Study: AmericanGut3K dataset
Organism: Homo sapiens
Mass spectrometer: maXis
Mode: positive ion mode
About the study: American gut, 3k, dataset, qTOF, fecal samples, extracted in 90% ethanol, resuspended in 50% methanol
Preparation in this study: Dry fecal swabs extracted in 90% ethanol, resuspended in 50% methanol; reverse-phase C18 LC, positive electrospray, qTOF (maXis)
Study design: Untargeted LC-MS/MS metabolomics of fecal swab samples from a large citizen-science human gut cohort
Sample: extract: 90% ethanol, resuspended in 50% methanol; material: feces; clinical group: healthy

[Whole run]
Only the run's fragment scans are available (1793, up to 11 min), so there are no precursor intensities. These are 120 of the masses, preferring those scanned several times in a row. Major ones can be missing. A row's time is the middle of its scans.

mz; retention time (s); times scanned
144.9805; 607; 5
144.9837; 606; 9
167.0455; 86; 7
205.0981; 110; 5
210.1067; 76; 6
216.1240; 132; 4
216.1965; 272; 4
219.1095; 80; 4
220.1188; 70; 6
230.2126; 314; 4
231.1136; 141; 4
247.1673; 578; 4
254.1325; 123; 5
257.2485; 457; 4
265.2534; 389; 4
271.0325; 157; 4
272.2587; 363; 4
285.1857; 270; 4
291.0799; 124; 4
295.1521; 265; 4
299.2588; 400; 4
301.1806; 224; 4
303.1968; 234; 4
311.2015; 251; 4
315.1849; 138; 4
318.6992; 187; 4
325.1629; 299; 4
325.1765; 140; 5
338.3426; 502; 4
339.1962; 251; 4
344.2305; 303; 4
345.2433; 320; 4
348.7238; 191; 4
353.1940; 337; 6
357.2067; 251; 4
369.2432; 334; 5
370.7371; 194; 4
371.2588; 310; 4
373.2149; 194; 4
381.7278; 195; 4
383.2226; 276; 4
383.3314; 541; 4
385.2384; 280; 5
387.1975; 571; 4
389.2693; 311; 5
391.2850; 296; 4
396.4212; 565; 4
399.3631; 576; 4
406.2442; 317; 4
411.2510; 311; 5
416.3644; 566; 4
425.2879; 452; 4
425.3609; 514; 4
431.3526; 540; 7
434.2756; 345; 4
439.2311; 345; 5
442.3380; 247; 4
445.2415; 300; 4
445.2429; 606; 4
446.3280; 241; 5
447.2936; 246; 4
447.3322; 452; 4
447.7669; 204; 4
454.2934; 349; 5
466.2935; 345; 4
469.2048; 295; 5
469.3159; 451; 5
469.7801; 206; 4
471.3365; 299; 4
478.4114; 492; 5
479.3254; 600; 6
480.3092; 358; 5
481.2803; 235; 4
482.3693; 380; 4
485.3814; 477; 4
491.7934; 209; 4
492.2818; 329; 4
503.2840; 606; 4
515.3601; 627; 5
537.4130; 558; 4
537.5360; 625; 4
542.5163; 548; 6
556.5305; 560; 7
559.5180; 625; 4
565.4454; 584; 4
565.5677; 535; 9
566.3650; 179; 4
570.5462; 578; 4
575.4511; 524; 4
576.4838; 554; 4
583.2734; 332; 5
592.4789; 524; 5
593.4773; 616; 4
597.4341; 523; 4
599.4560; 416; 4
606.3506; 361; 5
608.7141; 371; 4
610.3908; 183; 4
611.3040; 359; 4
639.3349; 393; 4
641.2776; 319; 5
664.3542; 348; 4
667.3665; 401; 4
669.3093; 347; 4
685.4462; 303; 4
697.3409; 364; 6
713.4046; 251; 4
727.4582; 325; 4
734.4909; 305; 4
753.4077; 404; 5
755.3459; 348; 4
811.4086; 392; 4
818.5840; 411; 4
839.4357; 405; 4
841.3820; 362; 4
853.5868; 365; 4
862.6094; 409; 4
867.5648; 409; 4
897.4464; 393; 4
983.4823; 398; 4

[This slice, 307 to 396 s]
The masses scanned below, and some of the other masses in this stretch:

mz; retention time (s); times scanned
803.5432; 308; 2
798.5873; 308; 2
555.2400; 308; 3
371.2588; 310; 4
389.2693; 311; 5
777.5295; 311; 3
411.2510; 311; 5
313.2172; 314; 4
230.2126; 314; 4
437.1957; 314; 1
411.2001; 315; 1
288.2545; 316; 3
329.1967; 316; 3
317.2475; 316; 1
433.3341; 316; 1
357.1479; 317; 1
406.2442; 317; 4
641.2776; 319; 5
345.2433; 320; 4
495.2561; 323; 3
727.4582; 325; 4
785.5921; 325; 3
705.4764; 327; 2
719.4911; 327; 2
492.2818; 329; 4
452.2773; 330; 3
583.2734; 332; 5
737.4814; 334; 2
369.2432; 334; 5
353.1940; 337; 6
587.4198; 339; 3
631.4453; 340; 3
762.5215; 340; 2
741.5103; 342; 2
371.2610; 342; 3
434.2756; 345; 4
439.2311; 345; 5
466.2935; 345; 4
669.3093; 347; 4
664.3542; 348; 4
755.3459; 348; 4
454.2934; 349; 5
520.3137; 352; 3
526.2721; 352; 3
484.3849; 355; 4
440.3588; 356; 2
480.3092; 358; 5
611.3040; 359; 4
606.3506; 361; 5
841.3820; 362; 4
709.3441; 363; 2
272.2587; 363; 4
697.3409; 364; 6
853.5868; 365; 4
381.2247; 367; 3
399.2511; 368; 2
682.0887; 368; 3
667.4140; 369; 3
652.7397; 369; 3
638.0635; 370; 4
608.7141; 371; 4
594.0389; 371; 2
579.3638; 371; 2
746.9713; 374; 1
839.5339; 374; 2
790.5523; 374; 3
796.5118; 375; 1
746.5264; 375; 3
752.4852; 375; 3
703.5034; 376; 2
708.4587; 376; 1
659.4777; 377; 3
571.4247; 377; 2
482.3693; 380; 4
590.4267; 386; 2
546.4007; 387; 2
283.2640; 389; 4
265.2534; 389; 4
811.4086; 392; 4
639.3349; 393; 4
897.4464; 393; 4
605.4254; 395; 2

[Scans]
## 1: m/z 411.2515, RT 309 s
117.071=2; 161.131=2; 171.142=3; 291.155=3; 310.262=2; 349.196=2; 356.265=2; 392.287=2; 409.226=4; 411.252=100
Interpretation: Best ion formula, uncertain: C24H36NaO4+. A better scan would help confirm this.

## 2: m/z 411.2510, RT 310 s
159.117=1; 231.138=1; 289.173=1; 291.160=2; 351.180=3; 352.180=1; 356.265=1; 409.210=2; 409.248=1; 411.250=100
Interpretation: Best ion formula, uncertain: C24H36NaO4+. A better scan would help confirm this.

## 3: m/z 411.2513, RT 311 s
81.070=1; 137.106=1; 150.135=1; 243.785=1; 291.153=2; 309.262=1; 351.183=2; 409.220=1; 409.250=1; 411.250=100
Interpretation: Best ion formula, uncertain: C24H36NaO4+. A better scan would help confirm this.

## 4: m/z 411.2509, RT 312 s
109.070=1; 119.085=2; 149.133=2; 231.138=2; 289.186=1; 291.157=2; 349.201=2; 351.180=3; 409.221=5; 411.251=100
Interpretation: Low-mass fragments fit 149.133 C11H17+. No formula scored well. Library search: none.

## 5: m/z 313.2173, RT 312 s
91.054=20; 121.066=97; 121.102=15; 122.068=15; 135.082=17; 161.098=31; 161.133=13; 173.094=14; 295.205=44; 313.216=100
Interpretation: C21H29O2+; most likely C21H28O2 as [M+H]+. No structure assigned.
Structure candidates for C21H28O2 [M+H]+, most likely first: Delta(1)-progesterone, CC(=O)C1CCC2C3CCC4=CC(=O)C=CC4(C)C3CCC12C: 0.48; CCCC12CCC3C(CCC4=CC(=O)C=CC43C)C1CCC2=O: 0.05; 18-hydroxypregna-1,4,20-trien-3-one, C=CC1CCC2C3CCC4=CC(=O)C=CC4(C)C3CCC12CO: 0.05; none of these: 0.42
Peak formulas, by exact mass: m/z 313.216 C21H29O2+ (precursor); m/z 295.205 C21H27O+ (loss of H2O); m/z 161.133 C12H17+; m/z 135.082 C9H11O+; m/z 121.102 C9H13+; m/z 121.066 C8H9O+; m/z 91.054 C7H7+

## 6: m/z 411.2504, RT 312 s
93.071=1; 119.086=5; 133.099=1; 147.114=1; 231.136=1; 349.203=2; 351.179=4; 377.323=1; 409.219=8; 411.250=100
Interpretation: Best ion formula, uncertain: C24H36NaO4+. A better scan would help confirm this.

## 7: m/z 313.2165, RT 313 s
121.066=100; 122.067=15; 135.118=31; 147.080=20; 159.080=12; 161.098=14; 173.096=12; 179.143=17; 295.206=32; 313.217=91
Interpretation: Composition C21H29O2+; not identified further. A better scan would help confirm this.
Structure candidates for C21H28O2 [M+H]+, most likely first: Delta(1)-progesterone, CC(=O)C1CCC2C3CCC4=CC(=O)C=CC4(C)C3CCC12C: 0.22; 18-hydroxypregna-1,4,20-trien-3-one, C=CC1CCC2C3CCC4=CC(=O)C=CC4(C)C3CCC12CO: 0.12; CCCC12CCC3C(CCC4=CC(=O)C=CC43C)C1CCC2=O: 0.08; none of these: 0.58
Peak formulas, by exact mass: m/z 313.217 C21H29O2+ (precursor); m/z 295.206 C21H27O+ (loss of H2O); m/z 179.143 C12H19O+; m/z 173.096 C12H13O+; m/z 135.118 C10H15+; m/z 121.066 C8H9O+

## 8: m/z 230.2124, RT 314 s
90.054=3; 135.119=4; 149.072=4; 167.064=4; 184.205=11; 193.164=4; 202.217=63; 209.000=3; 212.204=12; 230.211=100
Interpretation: C13H28NO2+; most likely C13H27NO2 as [M+H]+. No structure assigned. A better scan would help confirm this.
Peak formulas, by exact mass: m/z 230.211 C13H28NO2+ (precursor); m/z 202.217 C12H28NO+ (loss of CO); m/z 90.054 C3H8NO2+

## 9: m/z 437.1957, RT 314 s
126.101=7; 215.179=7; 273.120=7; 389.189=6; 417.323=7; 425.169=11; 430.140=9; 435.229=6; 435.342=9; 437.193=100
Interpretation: Best ion formula, uncertain: C24H30NaO6+. A better scan would help confirm this.

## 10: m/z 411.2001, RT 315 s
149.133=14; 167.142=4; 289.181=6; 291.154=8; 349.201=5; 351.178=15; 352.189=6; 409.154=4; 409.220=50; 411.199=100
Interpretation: C19H32NaO8+; most likely C19H32O8 as [M+Na]+. No structure assigned.

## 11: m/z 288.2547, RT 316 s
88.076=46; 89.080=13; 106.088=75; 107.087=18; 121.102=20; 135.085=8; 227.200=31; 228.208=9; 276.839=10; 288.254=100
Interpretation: Composition C16H34NO3+; not identified further. A better scan would help confirm this.

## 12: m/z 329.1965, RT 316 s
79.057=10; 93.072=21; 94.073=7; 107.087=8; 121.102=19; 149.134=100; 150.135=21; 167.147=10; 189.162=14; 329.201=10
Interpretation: C17H29O6+; most likely C17H28O6 as [M+H]+. No structure assigned. A better scan would help confirm this.
Peak formulas, by exact mass: m/z 329.201 C17H29O6+ (precursor); m/z 149.134 C11H17+; m/z 121.102 C9H13+; m/z 107.087 C8H11+

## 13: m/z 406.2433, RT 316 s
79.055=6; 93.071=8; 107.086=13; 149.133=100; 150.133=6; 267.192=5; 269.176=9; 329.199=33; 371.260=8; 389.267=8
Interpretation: Elutes with scan 10, and the two masses fit one molecule, C19H32O8, as [M+Na]+ there and [M+NH4]+ here. So this ion is probably C19H36NO8+.
Peak formulas, by exact mass: m/z 269.176 C15H25O4+; m/z 149.133 C11H17+; m/z 107.086 C8H11+; m/z 93.071 C7H9+; m/z 79.055 C6H7+

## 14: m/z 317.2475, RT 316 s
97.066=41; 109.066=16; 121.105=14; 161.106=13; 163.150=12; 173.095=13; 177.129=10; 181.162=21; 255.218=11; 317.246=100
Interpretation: Composition C21H33O2+; not identified further.

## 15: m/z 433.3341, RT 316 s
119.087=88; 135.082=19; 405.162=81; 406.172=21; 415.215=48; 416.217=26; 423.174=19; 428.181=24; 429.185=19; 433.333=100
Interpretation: Composition C27H45O4+; not identified further. A better scan would help confirm this. Much of the strong signal is not assigned to this ion.

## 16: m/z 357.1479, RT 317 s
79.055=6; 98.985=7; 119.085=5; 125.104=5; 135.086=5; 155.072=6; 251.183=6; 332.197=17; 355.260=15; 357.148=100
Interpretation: Low-mass fragments fit 155.072 C8H11O3+, 79.055 C6H7+. No formula scored well. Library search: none.

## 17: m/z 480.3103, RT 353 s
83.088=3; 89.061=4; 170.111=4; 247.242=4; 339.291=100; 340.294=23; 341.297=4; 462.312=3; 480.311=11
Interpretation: Fragments are those of a lysophosphatidylethanolamine. Mass fits LPE 18:1, C23H46NO7P, as [M+H]+.
Peak formulas, by exact mass: m/z 480.311 C23H47NO7P+ (precursor); m/z 339.291 C21H39O3+

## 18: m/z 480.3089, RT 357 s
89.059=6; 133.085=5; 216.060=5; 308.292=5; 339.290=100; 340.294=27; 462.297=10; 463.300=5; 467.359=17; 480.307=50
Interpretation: Fragments are those of a lysophosphatidylethanolamine. Mass fits LPE 18:1, C23H46NO7P, as [M+H]+.
Peak formulas, by exact mass: m/z 480.307 C23H47NO7P+ (precursor); m/z 339.290 C21H39O3+; m/z 133.085 C6H13O3+

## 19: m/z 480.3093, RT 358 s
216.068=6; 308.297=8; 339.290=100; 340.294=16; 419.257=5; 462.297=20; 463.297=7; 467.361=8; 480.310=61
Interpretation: Lipid: LPE 18:1 (C23H46NO7P, [M+H]+). The chain is known only by its carbons and double bonds.
Peak formulas, by exact mass: m/z 480.310 C23H47NO7P+ (precursor); m/z 462.297 C23H45NO6P+ (loss of H2O); m/z 419.257 C21H40O6P+ (loss of C2H7NO); m/z 339.290 C21H39O3+; m/z 308.297 C20H38NO+

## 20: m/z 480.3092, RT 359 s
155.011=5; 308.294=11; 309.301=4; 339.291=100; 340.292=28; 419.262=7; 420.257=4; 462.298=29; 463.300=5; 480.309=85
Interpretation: [M+H]+ of LPE 18:1, C23H46NO7P (rule-based lipid annotation). The chain is known only by its carbons and double bonds.
Peak formulas, by exact mass: m/z 480.309 C23H47NO7P+ (precursor); m/z 462.298 C23H45NO6P+ (loss of H2O); m/z 339.291 C21H39O3+; m/z 308.294 C20H38NO+; m/z 155.011 C3H8O5P+

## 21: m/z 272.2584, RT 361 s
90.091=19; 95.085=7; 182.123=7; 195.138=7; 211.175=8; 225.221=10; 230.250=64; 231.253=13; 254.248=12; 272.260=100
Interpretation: Composition C16H34NO2+; not identified further.
Peak formulas, by exact mass: m/z 272.260 C16H34NO2+ (precursor); m/z 254.248 C16H32NO+ (loss of H2O); m/z 230.250 C14H32NO+ (loss of C2H2O); m/z 225.221 C15H29O+ (loss of CH5NO); m/z 95.085 C7H11+; m/z 90.091 C4H12NO+

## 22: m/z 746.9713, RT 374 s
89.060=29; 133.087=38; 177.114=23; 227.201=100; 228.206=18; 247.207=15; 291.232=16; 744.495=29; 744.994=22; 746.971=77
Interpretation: Low-mass fragments fit 89.060 C4H9O2+. No formula scored well. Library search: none.

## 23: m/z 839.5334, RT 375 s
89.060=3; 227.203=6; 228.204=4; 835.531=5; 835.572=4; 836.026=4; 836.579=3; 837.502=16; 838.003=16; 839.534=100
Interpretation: Best ion formula, uncertain: C40H80NaO16+.

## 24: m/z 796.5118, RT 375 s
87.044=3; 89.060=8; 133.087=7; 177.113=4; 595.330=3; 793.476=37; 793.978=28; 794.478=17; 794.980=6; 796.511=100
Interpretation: Low-mass fragments fit 133.087 C6H13O3+, 89.060 C4H9O2+, 87.044 C4H7O2+. No formula scored well. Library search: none.

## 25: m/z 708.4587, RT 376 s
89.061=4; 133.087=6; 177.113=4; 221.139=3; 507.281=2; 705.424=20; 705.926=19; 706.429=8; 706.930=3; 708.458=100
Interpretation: Low-mass fragments fit 133.087 C6H13O3+, 89.061 C4H9O2+. No formula scored well. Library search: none.

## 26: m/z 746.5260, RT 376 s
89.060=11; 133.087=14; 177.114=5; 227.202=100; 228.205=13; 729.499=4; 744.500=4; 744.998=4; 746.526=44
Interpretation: [M+NH4]+ of C36H72O14; probably CCCCCCCCCCCC(=O)OCCOCCOCCOCCOCCOCCOCCOCCOCCOCCOCCOCCO or a near isomer. Class: Fatty Acyls.
Peak formulas, by exact mass: m/z 746.526 C36H76NO14+ (precursor); m/z 729.499 C36H73O14+ (loss of NH3); m/z 227.202 C14H27O2+; m/z 177.114 C8H17O4+; m/z 133.087 C6H13O3+; m/z 89.060 C4H9O2+

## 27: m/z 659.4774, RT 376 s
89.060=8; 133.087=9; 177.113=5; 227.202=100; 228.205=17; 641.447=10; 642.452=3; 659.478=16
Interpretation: Low-mass fragments fit 133.087 C6H13O3+, 89.060 C4H9O2+. Tentative formulas, best first: C42H63N2O4+ 0.59; C34H67N4O6S+ 0.32. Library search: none.

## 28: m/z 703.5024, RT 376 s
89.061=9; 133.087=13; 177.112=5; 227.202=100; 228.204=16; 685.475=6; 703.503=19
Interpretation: Best ion formula, uncertain: C34H72NO13+. The selected precursor is its M+1 isotope peak.

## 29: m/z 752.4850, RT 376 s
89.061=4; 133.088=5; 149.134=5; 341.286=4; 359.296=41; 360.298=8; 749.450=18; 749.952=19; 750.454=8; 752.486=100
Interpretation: Low-mass fragments fit 89.061 C4H9O2+. No formula scored well. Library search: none.

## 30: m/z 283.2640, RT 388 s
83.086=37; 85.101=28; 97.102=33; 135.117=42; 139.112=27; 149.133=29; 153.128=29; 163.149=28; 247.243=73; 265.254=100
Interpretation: Composition C18H35O2+; not identified further.
Peak formulas, by exact mass: m/z 265.254 C18H33O+ (loss of H2O); m/z 247.243 C18H31+ (loss of 2 H2O); m/z 153.128 C10H17O+; m/z 149.133 C11H17+; m/z 139.112 C9H15O+; m/z 135.117 C10H15+; m/z 97.102 C7H13+; m/z 85.101 C6H13+; m/z 83.086 C6H11+

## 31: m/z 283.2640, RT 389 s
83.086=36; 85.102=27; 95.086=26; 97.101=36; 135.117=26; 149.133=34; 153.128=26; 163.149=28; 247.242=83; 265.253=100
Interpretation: Composition C18H35O2+; not identified further.
Peak formulas, by exact mass: m/z 265.253 C18H33O+ (loss of H2O); m/z 247.242 C18H31+ (loss of 2 H2O); m/z 153.128 C10H17O+; m/z 149.133 C11H17+; m/z 135.117 C10H15+; m/z 97.101 C7H13+; m/z 95.086 C7H11+; m/z 85.102 C6H13+; m/z 83.086 C6H11+

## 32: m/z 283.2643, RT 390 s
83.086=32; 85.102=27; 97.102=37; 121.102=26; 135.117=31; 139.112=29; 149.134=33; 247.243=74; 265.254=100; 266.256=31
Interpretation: Composition C18H35O2+; not identified further.
Peak formulas, by exact mass: m/z 265.254 C18H33O+ (loss of H2O); m/z 247.243 C18H31+ (loss of 2 H2O); m/z 149.134 C11H17+; m/z 139.112 C9H15O+; m/z 135.117 C10H15+; m/z 121.102 C9H13+; m/z 97.102 C7H13+; m/z 85.102 C6H13+; m/z 83.086 C6H11+

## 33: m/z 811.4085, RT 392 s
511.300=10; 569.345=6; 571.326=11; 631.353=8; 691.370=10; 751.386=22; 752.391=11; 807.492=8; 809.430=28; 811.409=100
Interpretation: Best ion formula, uncertain: C39H64NaO16+. A better scan would help confirm this.

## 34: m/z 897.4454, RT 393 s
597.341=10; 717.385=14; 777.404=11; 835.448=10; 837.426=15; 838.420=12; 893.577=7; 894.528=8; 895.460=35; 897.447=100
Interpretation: Best ion formula, uncertain: C43H70NaO18+. A better scan would help confirm this.
Peak formulas, by exact mass: m/z 897.447 C43H70NaO18+ (precursor); m/z 837.426 C41H66NaO16+ (loss of C2H4O2); m/z 835.448 C42H68NaO15+ (loss of CH2O3); m/z 717.385 C37H58NaO12+; m/z 597.341 C33H50NaO8+

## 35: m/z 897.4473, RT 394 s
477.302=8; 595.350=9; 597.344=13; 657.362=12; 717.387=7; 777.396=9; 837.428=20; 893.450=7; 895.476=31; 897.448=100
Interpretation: Best ion formula, uncertain: C43H70NaO18+. A better scan would help confirm this.
Peak formulas, by exact mass: m/z 897.448 C43H70NaO18+ (precursor); m/z 837.428 C41H66NaO16+ (loss of C2H4O2); m/z 717.387 C37H58NaO12+; m/z 657.362 C35H54NaO10+

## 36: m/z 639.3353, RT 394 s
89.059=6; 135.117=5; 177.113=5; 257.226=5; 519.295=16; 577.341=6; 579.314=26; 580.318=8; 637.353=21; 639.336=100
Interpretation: Best ion formula, uncertain: C31H52NaO12+. A better scan would help confirm this.
Peak formulas, by exact mass: m/z 639.336 C31H52NaO12+ (precursor); m/z 579.314 C29H48NaO10+ (loss of C2H4O2); m/z 577.341 C30H50NaO9+ (loss of CH2O3); m/z 177.113 C8H17O4+; m/z 135.117 C10H15+; m/z 89.059 C4H9O2+

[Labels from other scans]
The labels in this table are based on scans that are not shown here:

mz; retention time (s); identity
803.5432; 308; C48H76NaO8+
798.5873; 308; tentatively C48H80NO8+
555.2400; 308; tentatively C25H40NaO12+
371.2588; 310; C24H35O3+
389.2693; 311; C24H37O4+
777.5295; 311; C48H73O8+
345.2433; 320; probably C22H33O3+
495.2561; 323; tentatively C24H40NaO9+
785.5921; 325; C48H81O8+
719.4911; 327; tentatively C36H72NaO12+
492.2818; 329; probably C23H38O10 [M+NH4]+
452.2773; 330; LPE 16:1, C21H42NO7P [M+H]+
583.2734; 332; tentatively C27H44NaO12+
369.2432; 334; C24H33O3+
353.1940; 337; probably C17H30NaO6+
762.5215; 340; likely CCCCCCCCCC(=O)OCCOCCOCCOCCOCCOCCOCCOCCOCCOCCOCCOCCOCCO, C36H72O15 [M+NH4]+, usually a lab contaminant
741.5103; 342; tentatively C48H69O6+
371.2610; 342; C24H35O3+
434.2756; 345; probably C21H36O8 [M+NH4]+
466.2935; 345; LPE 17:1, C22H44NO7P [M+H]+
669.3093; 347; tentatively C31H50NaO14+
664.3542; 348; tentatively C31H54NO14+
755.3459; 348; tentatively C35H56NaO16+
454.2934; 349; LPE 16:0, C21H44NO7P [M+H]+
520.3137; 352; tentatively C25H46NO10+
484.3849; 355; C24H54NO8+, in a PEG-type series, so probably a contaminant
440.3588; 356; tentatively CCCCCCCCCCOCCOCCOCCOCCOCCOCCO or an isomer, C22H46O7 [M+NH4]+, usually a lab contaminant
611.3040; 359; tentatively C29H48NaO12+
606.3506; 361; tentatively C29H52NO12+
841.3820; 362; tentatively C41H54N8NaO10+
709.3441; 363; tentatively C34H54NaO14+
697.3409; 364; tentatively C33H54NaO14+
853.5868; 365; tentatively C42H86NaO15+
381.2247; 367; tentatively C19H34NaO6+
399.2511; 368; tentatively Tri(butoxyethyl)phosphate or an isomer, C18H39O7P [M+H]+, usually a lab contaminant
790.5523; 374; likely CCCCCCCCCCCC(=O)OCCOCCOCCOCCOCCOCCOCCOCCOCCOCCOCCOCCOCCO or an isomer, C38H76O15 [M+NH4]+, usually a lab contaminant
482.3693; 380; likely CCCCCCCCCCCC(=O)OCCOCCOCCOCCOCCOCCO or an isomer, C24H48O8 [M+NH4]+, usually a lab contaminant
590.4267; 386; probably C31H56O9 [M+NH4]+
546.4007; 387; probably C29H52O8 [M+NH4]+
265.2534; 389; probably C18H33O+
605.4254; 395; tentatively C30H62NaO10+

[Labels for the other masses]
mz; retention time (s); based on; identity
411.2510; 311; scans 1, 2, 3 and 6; tentatively C24H36NaO4+
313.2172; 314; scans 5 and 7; probably C21H28O2 [M+H]+
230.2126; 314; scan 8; probably C13H27NO2 [M+H]+
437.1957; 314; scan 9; tentatively C24H30NaO6+
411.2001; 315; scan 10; probably C19H32O8 [M+Na]+
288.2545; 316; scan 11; probably C16H34NO3+
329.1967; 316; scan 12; probably C17H28O6 [M+H]+
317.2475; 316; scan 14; probably C21H33O2+
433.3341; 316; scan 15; probably C27H45O4+ (the spectrum may be mixed)
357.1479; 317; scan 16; unknown
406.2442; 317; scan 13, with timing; probably [M+NH4]+ of the molecule that gives 411.2001 (C19H32O8)
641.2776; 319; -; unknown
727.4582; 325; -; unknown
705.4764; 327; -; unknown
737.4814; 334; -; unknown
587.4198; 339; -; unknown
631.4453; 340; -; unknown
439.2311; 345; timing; probably [M+Na]+ of the molecule that gives 434.2756 (C21H36O8)
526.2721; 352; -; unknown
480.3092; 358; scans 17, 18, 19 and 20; LPE 18:1, C23H46NO7P [M+H]+
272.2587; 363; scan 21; C16H34NO2+
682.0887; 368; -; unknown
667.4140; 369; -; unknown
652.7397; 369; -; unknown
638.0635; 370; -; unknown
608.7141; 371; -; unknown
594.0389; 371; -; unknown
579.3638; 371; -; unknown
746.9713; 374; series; probably an ethoxylated polymer, one of a series 44.026 Da apart in neutral mass
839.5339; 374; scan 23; tentatively C40H80NaO16+
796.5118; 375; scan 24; unknown
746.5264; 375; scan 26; likely CCCCCCCCCCCC(=O)OCCOCCOCCOCCOCCOCCOCCOCCOCCOCCOCCOCCO or an isomer, C36H72O14 [M+NH4]+, usually a lab contaminant
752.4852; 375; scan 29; unknown
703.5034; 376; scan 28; perhaps an isotope peak of C34H72NO13+
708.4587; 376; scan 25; unknown
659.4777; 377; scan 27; unknown
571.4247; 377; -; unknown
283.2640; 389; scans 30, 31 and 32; C18H35O2+
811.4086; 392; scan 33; tentatively C39H64NaO16+
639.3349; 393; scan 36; tentatively C31H52NaO12+
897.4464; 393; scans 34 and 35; tentatively C43H70NaO18+

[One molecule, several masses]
- At 315 s, 2 masses probably come from one molecule, C19H32O8: 411.2001 [M+Na]+ and 406.2442 [M+NH4]+.
- At 345 s, 2 masses probably come from one molecule, C21H36O8: 434.2756 [M+NH4]+ and 439.2311 [M+Na]+.